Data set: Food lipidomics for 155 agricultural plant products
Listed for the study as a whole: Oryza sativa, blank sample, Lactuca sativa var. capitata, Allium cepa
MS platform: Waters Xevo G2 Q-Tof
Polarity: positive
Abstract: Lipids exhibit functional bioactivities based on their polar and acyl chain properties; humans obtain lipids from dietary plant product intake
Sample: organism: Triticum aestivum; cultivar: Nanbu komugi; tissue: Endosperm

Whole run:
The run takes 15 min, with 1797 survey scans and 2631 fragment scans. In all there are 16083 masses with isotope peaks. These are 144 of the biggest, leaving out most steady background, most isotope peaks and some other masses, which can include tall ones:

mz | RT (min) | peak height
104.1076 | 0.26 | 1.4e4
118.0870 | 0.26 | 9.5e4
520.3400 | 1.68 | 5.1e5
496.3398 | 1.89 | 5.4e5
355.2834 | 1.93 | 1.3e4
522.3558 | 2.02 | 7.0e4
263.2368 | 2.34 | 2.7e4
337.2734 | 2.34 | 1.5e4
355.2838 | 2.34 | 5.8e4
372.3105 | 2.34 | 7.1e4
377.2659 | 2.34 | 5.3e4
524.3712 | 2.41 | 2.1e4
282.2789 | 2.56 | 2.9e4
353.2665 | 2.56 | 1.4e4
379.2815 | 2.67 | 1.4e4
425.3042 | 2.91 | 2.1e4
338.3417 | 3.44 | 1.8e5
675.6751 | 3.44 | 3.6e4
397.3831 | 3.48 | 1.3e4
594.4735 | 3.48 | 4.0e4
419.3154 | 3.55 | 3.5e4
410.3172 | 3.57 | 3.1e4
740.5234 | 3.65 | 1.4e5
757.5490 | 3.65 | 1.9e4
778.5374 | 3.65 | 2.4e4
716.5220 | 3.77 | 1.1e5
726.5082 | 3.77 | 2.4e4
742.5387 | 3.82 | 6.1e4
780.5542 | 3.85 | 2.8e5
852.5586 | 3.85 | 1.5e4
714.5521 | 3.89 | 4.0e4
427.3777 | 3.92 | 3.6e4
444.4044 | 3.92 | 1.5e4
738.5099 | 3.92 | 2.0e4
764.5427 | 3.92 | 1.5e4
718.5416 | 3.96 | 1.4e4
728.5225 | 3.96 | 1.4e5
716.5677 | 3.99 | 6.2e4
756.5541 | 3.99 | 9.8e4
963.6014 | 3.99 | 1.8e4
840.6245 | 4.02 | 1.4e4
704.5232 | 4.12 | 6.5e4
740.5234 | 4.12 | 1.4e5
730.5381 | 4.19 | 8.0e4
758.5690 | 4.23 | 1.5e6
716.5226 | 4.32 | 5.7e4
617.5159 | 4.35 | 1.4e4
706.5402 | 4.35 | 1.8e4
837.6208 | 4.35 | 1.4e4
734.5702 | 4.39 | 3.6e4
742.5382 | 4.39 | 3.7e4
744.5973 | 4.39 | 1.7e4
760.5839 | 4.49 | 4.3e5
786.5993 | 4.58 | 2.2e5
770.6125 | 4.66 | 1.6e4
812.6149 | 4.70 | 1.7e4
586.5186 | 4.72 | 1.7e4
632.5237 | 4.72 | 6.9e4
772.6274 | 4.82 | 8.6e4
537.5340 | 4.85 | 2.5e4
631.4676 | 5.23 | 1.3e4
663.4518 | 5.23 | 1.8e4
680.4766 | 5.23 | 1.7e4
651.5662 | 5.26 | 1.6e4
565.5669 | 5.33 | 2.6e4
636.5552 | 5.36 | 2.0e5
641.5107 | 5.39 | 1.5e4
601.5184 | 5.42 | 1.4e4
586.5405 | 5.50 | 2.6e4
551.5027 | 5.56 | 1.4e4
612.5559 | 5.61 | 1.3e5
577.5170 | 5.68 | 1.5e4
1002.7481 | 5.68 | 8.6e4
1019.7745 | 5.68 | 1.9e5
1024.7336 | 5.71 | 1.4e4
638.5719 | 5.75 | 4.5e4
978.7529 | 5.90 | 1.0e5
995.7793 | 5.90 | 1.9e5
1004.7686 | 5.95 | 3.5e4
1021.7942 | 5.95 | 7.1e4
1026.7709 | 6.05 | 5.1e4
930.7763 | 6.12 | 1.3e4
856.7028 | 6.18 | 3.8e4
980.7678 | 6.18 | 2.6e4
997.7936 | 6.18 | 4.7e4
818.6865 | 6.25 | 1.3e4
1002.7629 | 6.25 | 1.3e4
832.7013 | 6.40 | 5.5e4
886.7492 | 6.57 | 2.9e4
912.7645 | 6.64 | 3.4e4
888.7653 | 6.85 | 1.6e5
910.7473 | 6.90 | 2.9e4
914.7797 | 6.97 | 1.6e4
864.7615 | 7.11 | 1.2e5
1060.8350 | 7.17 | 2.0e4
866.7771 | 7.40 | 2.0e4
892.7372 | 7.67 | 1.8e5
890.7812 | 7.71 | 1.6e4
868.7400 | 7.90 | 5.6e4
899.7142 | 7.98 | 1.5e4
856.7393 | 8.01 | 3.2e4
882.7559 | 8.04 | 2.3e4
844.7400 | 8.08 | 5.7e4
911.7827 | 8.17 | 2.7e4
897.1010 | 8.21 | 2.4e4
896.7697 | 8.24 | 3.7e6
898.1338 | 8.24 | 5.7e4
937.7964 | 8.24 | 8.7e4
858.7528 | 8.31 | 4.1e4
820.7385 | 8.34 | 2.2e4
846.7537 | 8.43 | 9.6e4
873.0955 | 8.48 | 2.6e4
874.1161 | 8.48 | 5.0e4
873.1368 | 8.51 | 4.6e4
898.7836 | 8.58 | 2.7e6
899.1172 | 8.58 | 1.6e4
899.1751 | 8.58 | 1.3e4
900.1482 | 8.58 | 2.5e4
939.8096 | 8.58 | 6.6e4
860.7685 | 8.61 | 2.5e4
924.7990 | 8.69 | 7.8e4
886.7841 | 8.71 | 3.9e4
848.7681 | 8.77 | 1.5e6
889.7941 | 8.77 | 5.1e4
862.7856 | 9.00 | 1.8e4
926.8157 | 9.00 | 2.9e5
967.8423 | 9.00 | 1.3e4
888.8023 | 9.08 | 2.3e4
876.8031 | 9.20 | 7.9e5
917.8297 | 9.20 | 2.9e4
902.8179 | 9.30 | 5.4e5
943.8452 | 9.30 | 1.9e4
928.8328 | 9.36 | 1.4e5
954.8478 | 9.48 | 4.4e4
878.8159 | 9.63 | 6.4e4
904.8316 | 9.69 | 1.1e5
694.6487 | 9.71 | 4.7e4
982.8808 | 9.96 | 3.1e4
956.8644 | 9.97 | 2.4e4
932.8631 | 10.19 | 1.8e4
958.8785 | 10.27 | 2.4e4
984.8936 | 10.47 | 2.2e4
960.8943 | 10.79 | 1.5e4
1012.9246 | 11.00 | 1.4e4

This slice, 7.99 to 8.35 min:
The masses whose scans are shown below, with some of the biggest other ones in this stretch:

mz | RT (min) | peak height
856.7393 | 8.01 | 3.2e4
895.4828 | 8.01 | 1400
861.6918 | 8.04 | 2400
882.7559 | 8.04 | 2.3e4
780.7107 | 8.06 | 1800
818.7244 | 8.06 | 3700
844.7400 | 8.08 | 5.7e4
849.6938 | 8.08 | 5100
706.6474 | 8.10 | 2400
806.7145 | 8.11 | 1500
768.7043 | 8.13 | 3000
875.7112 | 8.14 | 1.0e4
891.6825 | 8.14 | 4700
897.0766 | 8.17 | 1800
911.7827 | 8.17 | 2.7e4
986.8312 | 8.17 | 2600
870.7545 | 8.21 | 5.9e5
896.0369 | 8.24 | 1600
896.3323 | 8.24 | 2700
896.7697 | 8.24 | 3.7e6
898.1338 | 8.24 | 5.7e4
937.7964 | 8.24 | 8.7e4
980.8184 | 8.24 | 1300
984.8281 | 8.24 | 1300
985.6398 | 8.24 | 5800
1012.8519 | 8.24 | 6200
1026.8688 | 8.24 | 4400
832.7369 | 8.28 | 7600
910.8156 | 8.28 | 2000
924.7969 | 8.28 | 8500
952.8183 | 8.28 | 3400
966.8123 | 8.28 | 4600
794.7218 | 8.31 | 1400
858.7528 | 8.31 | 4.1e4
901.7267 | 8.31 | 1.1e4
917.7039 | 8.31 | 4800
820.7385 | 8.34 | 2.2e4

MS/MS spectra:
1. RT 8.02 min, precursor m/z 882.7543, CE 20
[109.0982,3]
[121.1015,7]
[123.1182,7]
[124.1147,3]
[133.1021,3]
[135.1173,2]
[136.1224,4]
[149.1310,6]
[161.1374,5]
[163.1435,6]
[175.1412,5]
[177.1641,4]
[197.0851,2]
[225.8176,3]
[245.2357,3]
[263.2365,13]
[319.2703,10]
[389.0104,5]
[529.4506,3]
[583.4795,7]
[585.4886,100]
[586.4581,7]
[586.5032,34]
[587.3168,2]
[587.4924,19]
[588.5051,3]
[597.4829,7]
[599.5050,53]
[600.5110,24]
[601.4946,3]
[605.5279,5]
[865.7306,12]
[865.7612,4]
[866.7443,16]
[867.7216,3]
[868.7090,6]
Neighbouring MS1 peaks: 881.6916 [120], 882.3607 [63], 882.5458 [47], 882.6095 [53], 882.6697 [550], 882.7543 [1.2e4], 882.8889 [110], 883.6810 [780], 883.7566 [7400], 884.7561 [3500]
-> Ion formula C56H100NO6+; adduct and structure open. Estimated probability 0.99.
Fragment ions:
121.1015: C9H13+
177.1641: C13H21+
263.2365: C18H31O+
585.4886: C38H65O4+
586.5032: C34H68NO6+
597.4829: C39H65O4+
599.5050: C39H67O4+
605.5279: C42H69O2+
865.7306: C56H97O6+ (NH3 lost)

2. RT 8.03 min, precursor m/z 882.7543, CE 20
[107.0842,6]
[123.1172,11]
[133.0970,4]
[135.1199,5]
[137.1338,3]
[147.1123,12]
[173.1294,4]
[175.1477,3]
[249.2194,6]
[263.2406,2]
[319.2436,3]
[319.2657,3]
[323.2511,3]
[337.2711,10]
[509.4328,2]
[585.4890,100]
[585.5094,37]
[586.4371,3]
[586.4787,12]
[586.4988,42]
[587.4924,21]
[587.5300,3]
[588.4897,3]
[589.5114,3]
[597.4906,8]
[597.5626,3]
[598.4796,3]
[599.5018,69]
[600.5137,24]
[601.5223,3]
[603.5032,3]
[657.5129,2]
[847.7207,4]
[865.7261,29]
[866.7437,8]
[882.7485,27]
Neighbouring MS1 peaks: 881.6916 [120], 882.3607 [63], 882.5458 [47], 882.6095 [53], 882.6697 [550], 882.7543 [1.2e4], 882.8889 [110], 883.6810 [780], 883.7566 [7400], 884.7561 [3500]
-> Ion formula C56H100NO6+; adduct and structure open. Estimated probability 0.97.
Fragment ions:
123.1172: C9H15+
249.2194: C17H29O+
337.2711: C21H37O3+
585.4890: C38H65O4+
585.5094: C35H69O6+
586.4787: C37H64NO4+
597.4906: C39H65O4+
599.5018: C39H67O4+
847.7207: C56H95O5+ (H2O + NH3 lost)
865.7261: C56H97O6+ (NH3 lost)
882.7485: C56H100NO6+ (precursor)

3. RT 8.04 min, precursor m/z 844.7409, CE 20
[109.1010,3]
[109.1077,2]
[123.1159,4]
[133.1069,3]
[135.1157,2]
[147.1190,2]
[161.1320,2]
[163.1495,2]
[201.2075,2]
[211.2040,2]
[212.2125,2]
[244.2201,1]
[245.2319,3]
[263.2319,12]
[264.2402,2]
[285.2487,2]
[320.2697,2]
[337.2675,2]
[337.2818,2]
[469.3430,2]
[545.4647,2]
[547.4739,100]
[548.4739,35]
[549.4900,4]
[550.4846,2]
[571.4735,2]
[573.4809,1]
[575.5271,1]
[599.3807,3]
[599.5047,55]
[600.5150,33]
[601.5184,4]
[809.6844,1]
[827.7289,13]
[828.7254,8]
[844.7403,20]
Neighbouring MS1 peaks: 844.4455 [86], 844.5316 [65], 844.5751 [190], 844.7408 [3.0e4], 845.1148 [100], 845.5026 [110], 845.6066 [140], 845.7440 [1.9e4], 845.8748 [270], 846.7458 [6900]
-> Ion formula C53H98NO6+; adduct and structure open. Estimated probability 0.99. Likely class: Glycerolipids.
Fragment ions:
123.1159: C9H15+
547.4739: C35H63O4+
549.4900: C35H65O4+
599.5047: C39H67O4+
600.5150: C35H70NO6+
844.7403: C53H98NO6+ (precursor)

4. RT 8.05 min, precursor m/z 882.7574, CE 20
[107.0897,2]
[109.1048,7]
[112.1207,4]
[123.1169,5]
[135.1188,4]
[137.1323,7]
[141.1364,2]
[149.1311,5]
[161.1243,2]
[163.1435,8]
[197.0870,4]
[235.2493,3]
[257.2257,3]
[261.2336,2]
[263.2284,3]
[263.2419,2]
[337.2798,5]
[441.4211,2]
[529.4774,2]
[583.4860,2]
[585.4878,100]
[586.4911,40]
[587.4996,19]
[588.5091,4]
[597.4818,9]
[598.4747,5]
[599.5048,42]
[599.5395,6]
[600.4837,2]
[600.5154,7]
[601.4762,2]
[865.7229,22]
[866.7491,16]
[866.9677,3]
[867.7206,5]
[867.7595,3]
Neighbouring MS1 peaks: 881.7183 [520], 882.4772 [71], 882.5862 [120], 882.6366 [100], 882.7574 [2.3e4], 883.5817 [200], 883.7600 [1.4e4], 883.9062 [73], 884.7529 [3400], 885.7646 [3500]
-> [M+NH4]+ of TG 53:6, C56H96O6 (rule-based lipid annotation). Only the total of carbons and double bonds is known.
Fragment ions:
123.1169: C9H15+
137.1323: C10H17+
585.4878: C38H65O4+
587.4996: C38H67O4+
599.5048: C39H67O4+
599.5395: C40H71O3+
600.5154: C35H70NO6+
865.7229: C56H97O6+ (NH3 lost)

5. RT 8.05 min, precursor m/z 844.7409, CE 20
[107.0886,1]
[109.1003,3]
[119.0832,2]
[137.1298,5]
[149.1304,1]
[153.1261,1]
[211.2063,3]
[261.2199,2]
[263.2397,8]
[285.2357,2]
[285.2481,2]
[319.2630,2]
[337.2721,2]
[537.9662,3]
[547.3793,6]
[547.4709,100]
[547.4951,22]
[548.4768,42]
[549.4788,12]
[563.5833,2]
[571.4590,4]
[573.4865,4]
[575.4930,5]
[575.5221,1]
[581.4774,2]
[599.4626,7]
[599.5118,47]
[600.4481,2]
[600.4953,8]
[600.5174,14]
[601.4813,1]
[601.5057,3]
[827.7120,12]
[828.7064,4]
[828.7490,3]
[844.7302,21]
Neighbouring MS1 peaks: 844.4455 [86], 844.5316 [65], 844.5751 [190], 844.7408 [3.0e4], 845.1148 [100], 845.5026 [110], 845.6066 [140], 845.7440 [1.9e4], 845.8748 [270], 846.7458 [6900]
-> Ion formula C53H98NO6+; adduct and structure open. Estimated probability 0.99.
Fragment ions:
547.4709: C35H63O4+
547.4951: C32H67O6+
600.4953: C38H66NO4+
827.7120: C53H95O6+ (NH3 lost)
844.7302: C53H98NO6+ (precursor)

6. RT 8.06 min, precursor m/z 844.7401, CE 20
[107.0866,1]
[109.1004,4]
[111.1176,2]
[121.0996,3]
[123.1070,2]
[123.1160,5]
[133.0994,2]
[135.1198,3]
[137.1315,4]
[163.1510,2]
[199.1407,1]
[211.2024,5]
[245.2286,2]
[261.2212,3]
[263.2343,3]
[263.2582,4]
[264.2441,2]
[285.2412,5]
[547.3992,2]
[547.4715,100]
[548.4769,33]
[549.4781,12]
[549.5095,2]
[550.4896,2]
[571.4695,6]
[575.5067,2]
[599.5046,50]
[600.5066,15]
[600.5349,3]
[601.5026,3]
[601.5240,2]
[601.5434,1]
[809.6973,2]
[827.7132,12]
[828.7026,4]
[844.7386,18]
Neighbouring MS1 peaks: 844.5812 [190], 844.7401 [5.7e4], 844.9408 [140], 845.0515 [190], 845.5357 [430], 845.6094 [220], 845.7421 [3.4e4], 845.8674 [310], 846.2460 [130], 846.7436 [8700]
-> triacylglycerol; TG 50:4; C53H94O6; [M+NH4]+. Sum composition; the individual chains are not resolved.
Fragment ions:
123.1160: C9H15+
285.2412: C17H33O3+
547.4715: C35H63O4+
571.4695: C37H63O4+
599.5046: C39H67O4+
827.7132: C53H95O6+ (NH3 lost)
828.7026: C52H94NO6+ (CH4 lost)
844.7386: C53H98NO6+ (precursor)

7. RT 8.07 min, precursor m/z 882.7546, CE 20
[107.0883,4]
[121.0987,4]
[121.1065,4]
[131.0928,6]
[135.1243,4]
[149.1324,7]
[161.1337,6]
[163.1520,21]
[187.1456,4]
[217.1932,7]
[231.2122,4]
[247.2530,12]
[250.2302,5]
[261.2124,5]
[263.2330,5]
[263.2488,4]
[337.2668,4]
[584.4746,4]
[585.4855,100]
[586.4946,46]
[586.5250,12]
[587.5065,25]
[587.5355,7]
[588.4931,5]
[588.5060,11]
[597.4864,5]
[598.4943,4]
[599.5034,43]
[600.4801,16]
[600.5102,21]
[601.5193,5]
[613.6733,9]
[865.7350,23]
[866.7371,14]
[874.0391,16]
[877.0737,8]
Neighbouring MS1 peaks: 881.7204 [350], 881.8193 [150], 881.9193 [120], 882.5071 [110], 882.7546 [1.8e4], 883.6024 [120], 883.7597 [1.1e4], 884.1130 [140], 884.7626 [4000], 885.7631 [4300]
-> Level 3: TG 53:6 | C56H96O6 | [M+NH4]+.
Fragment ions:
149.1324: C11H17+
161.1337: C12H17+
217.1932: C16H25+
231.2122: C17H27+
585.4855: C38H65O4+
587.5065: C38H67O4+
587.5355: C39H71O3+
597.4864: C39H65O4+
599.5034: C39H67O4+
601.5193: C39H69O4+
865.7350: C56H97O6+ (NH3 lost)

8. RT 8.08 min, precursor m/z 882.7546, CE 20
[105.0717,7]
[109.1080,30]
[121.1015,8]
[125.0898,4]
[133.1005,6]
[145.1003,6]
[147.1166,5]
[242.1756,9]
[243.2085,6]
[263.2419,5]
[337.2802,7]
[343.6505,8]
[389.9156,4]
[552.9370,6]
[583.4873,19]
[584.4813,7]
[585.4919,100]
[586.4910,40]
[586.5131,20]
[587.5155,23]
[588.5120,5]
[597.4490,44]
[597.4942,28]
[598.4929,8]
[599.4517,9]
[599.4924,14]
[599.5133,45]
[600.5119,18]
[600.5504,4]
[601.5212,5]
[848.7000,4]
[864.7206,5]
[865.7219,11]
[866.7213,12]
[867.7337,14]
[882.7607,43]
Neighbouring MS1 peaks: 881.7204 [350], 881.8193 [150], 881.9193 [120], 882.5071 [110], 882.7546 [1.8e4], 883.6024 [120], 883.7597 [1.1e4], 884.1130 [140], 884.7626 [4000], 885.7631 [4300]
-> Ion formula C56H100NO6+; adduct and structure open. Estimated probability 0.98. Likely class: Glycerolipids.
Fragment ions:
121.1015: C9H13+
133.1005: C10H13+
145.1003: C11H13+
147.1166: C11H15+
242.1756: C13H24NO3+
585.4919: C38H65O4+
597.4490: C38H61O5+
601.5212: C39H69O4+
865.7219: C56H97O6+ (NH3 lost)
866.7213: C55H96NO6+ (CH4 lost)
882.7607: C56H100NO6+ (precursor)

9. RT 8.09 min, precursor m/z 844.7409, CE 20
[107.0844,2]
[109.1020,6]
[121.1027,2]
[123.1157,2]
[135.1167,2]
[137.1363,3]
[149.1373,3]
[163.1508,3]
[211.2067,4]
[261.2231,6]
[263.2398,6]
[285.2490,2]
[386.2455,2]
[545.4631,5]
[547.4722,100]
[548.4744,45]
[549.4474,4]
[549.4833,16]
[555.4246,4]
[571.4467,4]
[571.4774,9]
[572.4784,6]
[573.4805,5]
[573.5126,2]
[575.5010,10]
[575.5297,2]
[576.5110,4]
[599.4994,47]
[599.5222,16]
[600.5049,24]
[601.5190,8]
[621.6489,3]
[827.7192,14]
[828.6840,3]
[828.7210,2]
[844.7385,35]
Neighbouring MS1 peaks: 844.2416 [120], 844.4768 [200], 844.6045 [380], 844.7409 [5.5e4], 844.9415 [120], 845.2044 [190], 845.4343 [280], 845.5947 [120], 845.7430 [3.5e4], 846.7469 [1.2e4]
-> [M+NH4]+ of TG 50:4, C53H94O6 (rule-based lipid annotation).
Fragment ions:
109.1020: C8H13+
261.2231: C18H29O+
547.4722: C35H63O4+
549.4833: C35H65O4+
575.5010: C37H67O4+
599.4994: C39H67O4+
599.5222: C36H71O6+
601.5190: C39H69O4+
827.7192: C53H95O6+ (NH3 lost)
844.7385: C53H98NO6+ (precursor)

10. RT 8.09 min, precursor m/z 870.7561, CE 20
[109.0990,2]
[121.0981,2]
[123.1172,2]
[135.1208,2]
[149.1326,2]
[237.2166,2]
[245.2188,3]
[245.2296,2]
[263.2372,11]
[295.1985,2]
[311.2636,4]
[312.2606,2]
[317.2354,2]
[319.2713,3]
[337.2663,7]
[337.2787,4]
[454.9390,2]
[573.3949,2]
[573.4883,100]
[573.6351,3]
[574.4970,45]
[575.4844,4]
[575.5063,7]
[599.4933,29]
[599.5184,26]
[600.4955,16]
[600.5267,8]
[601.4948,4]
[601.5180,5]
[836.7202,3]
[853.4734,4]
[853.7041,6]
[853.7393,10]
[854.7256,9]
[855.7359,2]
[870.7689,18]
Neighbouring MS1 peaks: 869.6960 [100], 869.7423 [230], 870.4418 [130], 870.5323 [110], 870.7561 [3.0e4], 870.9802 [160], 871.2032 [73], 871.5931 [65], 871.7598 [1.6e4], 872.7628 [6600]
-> Ion formula C55H100NO6+; adduct and structure open. Estimated probability 1.00.
Fragment ions:
263.2372: C18H31O+
573.4883: C37H65O4+
575.5063: C37H67O4+
600.4955: C38H66NO4+
601.5180: C39H69O4+
854.7256: C54H96NO6+ (CH4 lost)

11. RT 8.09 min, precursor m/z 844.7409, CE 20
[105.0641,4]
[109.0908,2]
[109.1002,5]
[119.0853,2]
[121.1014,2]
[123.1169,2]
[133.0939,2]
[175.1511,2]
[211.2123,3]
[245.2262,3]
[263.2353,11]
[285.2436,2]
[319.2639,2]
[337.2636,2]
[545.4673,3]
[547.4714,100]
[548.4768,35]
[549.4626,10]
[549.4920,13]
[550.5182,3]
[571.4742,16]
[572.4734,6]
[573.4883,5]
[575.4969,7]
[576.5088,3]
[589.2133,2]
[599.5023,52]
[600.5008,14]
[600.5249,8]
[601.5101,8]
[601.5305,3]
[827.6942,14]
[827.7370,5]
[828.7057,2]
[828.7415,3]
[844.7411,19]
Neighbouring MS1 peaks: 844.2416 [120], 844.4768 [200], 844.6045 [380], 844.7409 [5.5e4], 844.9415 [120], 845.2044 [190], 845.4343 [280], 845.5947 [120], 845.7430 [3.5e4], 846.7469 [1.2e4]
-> [M+NH4]+ of TG 50:4, C53H94O6 (rule-based lipid annotation). Sum composition; the individual chains are not resolved.
Fragment ions:
109.1002: C8H13+
263.2353: C18H31O+
547.4714: C35H63O4+
549.4920: C35H65O4+
571.4742: C37H63O4+
573.4883: C37H65O4+
599.5023: C39H67O4+
600.5008: C38H66NO4+
600.5249: C35H70NO6+
844.7411: C53H98NO6+ (precursor)

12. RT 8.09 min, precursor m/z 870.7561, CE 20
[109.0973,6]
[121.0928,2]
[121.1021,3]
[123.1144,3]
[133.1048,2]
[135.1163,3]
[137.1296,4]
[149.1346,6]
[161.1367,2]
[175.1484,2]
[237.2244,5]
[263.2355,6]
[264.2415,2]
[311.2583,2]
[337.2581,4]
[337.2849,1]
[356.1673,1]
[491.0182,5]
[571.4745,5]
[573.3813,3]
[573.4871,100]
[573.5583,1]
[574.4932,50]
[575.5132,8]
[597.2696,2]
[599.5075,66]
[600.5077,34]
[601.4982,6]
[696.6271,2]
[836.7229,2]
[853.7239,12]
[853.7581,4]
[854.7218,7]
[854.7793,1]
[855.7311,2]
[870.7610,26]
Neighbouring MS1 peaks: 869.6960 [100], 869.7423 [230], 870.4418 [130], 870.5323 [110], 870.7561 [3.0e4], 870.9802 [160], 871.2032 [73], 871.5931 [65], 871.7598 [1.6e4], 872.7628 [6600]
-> [M+NH4]+ of TG 52:5, C55H96O6 (rule-based lipid annotation). Only the total of carbons and double bonds is known.
Fragment ions:
263.2355: C18H31O+
571.4745: C37H63O4+
573.4871: C37H65O4+
599.5075: C39H67O4+
853.7239: C55H97O6+ (NH3 lost)
854.7218: C54H96NO6+ (CH4 lost)
870.7610: C55H100NO6+ (precursor)

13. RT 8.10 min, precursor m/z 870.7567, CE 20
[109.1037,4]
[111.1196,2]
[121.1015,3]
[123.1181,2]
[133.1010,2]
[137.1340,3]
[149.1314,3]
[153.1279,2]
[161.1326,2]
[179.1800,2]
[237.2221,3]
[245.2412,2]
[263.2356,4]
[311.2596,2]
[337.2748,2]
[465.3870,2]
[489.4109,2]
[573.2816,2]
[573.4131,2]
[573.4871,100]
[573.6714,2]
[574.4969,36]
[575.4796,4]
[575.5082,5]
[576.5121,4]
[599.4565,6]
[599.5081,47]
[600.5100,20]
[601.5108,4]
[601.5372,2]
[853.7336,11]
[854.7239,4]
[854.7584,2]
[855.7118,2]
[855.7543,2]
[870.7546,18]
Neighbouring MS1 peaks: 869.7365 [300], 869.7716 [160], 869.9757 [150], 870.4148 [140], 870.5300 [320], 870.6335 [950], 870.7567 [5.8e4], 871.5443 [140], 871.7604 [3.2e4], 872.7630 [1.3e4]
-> Level 3: TG 52:5 | C55H96O6 | [M+NH4]+.
Fragment ions:
263.2356: C18H31O+
573.4871: C37H65O4+
575.5082: C37H67O4+
599.5081: C39H67O4+
853.7336: C55H97O6+ (NH3 lost)
870.7546: C55H100NO6+ (precursor)

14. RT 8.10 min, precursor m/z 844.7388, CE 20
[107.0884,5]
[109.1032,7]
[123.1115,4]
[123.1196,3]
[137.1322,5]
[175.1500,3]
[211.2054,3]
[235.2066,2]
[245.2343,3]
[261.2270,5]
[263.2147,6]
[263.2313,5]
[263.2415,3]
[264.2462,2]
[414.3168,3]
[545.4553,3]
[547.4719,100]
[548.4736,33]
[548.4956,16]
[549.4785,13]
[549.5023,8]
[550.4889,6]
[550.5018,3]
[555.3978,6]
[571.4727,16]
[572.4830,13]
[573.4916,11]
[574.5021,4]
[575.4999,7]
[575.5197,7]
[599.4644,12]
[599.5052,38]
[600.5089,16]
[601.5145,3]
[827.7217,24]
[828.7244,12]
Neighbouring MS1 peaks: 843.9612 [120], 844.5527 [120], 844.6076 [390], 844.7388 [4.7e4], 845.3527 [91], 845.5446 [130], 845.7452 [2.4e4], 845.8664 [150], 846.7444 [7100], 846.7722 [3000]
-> Lipid: TG 50:4 (C53H94O6, [M+NH4]+). Sum composition; the individual chains are not resolved.
Fragment ions:
137.1322: C10H17+
547.4719: C35H63O4+
571.4727: C37H63O4+
573.4916: C37H65O4+
574.5021: C33H68NO6+
575.4999: C37H67O4+
575.5197: C34H71O6+
599.5052: C39H67O4+

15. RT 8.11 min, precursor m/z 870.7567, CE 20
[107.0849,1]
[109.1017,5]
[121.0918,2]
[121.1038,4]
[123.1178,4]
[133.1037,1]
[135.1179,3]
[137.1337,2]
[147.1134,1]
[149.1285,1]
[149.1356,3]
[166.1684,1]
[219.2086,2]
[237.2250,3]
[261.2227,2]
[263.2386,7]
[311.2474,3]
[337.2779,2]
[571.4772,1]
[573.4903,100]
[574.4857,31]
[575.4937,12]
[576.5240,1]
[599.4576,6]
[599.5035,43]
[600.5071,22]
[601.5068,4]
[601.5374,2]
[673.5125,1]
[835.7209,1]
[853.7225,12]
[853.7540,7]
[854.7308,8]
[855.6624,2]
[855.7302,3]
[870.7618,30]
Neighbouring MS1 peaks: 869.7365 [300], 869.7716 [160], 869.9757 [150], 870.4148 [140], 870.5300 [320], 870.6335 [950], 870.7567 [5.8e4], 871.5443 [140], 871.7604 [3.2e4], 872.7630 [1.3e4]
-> Ion formula C55H100NO6+; adduct and structure open. Estimated probability 1.00.
Fragment ions:
109.1017: C8H13+
263.2386: C18H31O+
573.4903: C37H65O4+
574.4857: C36H64NO4+
599.5035: C39H67O4+
853.7225: C55H97O6+ (NH3 lost)
870.7618: C55H100NO6+ (precursor)

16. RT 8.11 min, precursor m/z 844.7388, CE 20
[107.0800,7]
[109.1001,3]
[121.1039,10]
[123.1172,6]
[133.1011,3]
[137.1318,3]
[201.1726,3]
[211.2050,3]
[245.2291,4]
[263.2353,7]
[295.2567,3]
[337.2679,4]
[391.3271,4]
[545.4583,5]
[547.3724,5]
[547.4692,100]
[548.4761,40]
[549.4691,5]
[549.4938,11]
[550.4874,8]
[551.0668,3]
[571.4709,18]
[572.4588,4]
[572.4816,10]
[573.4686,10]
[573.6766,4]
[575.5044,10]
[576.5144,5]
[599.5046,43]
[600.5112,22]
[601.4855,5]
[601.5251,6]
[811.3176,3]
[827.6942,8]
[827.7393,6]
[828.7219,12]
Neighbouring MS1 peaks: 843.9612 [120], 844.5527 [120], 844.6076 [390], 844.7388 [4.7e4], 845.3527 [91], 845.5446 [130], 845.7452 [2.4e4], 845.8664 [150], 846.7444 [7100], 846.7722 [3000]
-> Level 3: TG 50:4 | C53H94O6 | [M+NH4]+.
Fragment ions:
123.1172: C9H15+
263.2353: C18H31O+
545.4583: C35H61O4+
547.4692: C35H63O4+
550.4874: C34H64NO4+
571.4709: C37H63O4+
575.5044: C37H67O4+
599.5046: C39H67O4+
601.4855: C38H65O5+

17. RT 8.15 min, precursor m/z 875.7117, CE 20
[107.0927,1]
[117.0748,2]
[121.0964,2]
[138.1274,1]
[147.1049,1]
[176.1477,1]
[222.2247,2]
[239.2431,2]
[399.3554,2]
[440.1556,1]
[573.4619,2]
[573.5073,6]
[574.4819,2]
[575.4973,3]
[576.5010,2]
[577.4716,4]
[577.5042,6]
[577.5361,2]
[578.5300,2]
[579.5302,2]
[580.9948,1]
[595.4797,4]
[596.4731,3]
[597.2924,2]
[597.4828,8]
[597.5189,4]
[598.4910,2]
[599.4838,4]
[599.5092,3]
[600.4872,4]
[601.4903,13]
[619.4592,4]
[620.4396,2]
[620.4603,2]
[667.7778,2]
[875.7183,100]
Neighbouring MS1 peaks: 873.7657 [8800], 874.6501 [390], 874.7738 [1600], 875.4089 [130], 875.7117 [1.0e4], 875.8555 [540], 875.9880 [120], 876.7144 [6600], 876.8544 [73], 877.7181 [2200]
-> Ion formula C55H96NaO6+; adduct and structure open. This ion alone may not settle the call.

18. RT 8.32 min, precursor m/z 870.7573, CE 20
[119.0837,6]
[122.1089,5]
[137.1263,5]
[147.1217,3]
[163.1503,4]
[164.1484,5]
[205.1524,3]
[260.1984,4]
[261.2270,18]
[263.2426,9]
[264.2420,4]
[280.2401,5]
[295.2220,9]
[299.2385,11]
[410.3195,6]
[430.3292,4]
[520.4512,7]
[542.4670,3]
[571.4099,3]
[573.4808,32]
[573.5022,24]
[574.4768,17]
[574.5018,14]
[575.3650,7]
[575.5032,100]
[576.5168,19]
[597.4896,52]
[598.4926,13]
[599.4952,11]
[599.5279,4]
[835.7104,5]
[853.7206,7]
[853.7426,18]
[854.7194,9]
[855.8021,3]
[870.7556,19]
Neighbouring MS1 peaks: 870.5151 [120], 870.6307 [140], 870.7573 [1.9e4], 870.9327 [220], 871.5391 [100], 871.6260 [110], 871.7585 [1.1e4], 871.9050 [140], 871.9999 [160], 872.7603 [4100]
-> C55H100NO6+; most likely C55H96O6 as [M+NH4]+. No structure assigned. Estimated probability 0.94.
Fragment ions:
299.2385: C21H31O+
574.5018: C33H68NO6+
575.5032: C37H67O4+
576.5168: C33H70NO6+
597.4896: C39H65O4+
835.7104: C55H95O5+ (H2O + NH3 lost)
854.7194: C54H96NO6+ (CH4 lost)
870.7556: C55H100NO6+ (precursor)

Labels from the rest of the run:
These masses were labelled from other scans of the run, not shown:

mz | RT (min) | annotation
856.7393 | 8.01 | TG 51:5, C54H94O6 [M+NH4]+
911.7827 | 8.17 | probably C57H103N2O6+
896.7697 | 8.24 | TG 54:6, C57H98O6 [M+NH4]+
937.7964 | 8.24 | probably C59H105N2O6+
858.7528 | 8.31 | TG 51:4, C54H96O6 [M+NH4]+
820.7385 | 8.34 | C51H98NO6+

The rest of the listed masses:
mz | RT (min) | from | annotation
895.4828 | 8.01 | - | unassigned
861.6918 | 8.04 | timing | probably [M+Na]+ of the molecule that gives 856.7393 (TG 51:5)
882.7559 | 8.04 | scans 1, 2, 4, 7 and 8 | TG 53:6, C56H96O6 [M+NH4]+
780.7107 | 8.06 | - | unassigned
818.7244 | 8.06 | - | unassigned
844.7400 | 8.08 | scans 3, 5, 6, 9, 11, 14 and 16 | TG 50:4, C53H94O6 [M+NH4]+
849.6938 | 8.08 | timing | probably [M+Na]+ of the molecule that gives 844.7400 (TG 50:4)
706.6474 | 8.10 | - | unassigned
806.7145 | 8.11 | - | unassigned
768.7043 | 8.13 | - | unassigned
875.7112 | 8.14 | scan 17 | probably C55H96NaO6+
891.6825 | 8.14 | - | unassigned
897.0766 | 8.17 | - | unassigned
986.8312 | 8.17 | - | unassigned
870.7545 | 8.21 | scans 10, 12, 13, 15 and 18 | TG 52:5, C55H96O6 [M+NH4]+
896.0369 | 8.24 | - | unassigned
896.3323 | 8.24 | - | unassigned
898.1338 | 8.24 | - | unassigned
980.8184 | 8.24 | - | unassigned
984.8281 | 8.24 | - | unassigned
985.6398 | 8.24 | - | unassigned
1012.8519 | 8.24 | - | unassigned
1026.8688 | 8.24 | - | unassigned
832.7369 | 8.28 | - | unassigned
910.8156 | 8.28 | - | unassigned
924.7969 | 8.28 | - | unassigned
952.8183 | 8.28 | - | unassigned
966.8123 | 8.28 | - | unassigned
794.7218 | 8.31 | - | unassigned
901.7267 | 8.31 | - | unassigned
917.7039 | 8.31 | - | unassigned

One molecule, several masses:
- At 8.01 min, 2 masses probably come from one molecule, TG 51:5 (C54H94O6): 856.7393 [M+NH4]+ and 861.6918 [M+Na]+.
- At 8.08 min, 2 masses probably come from one molecule, TG 50:4 (C53H94O6): 844.7400 [M+NH4]+ and 849.6938 [M+Na]+.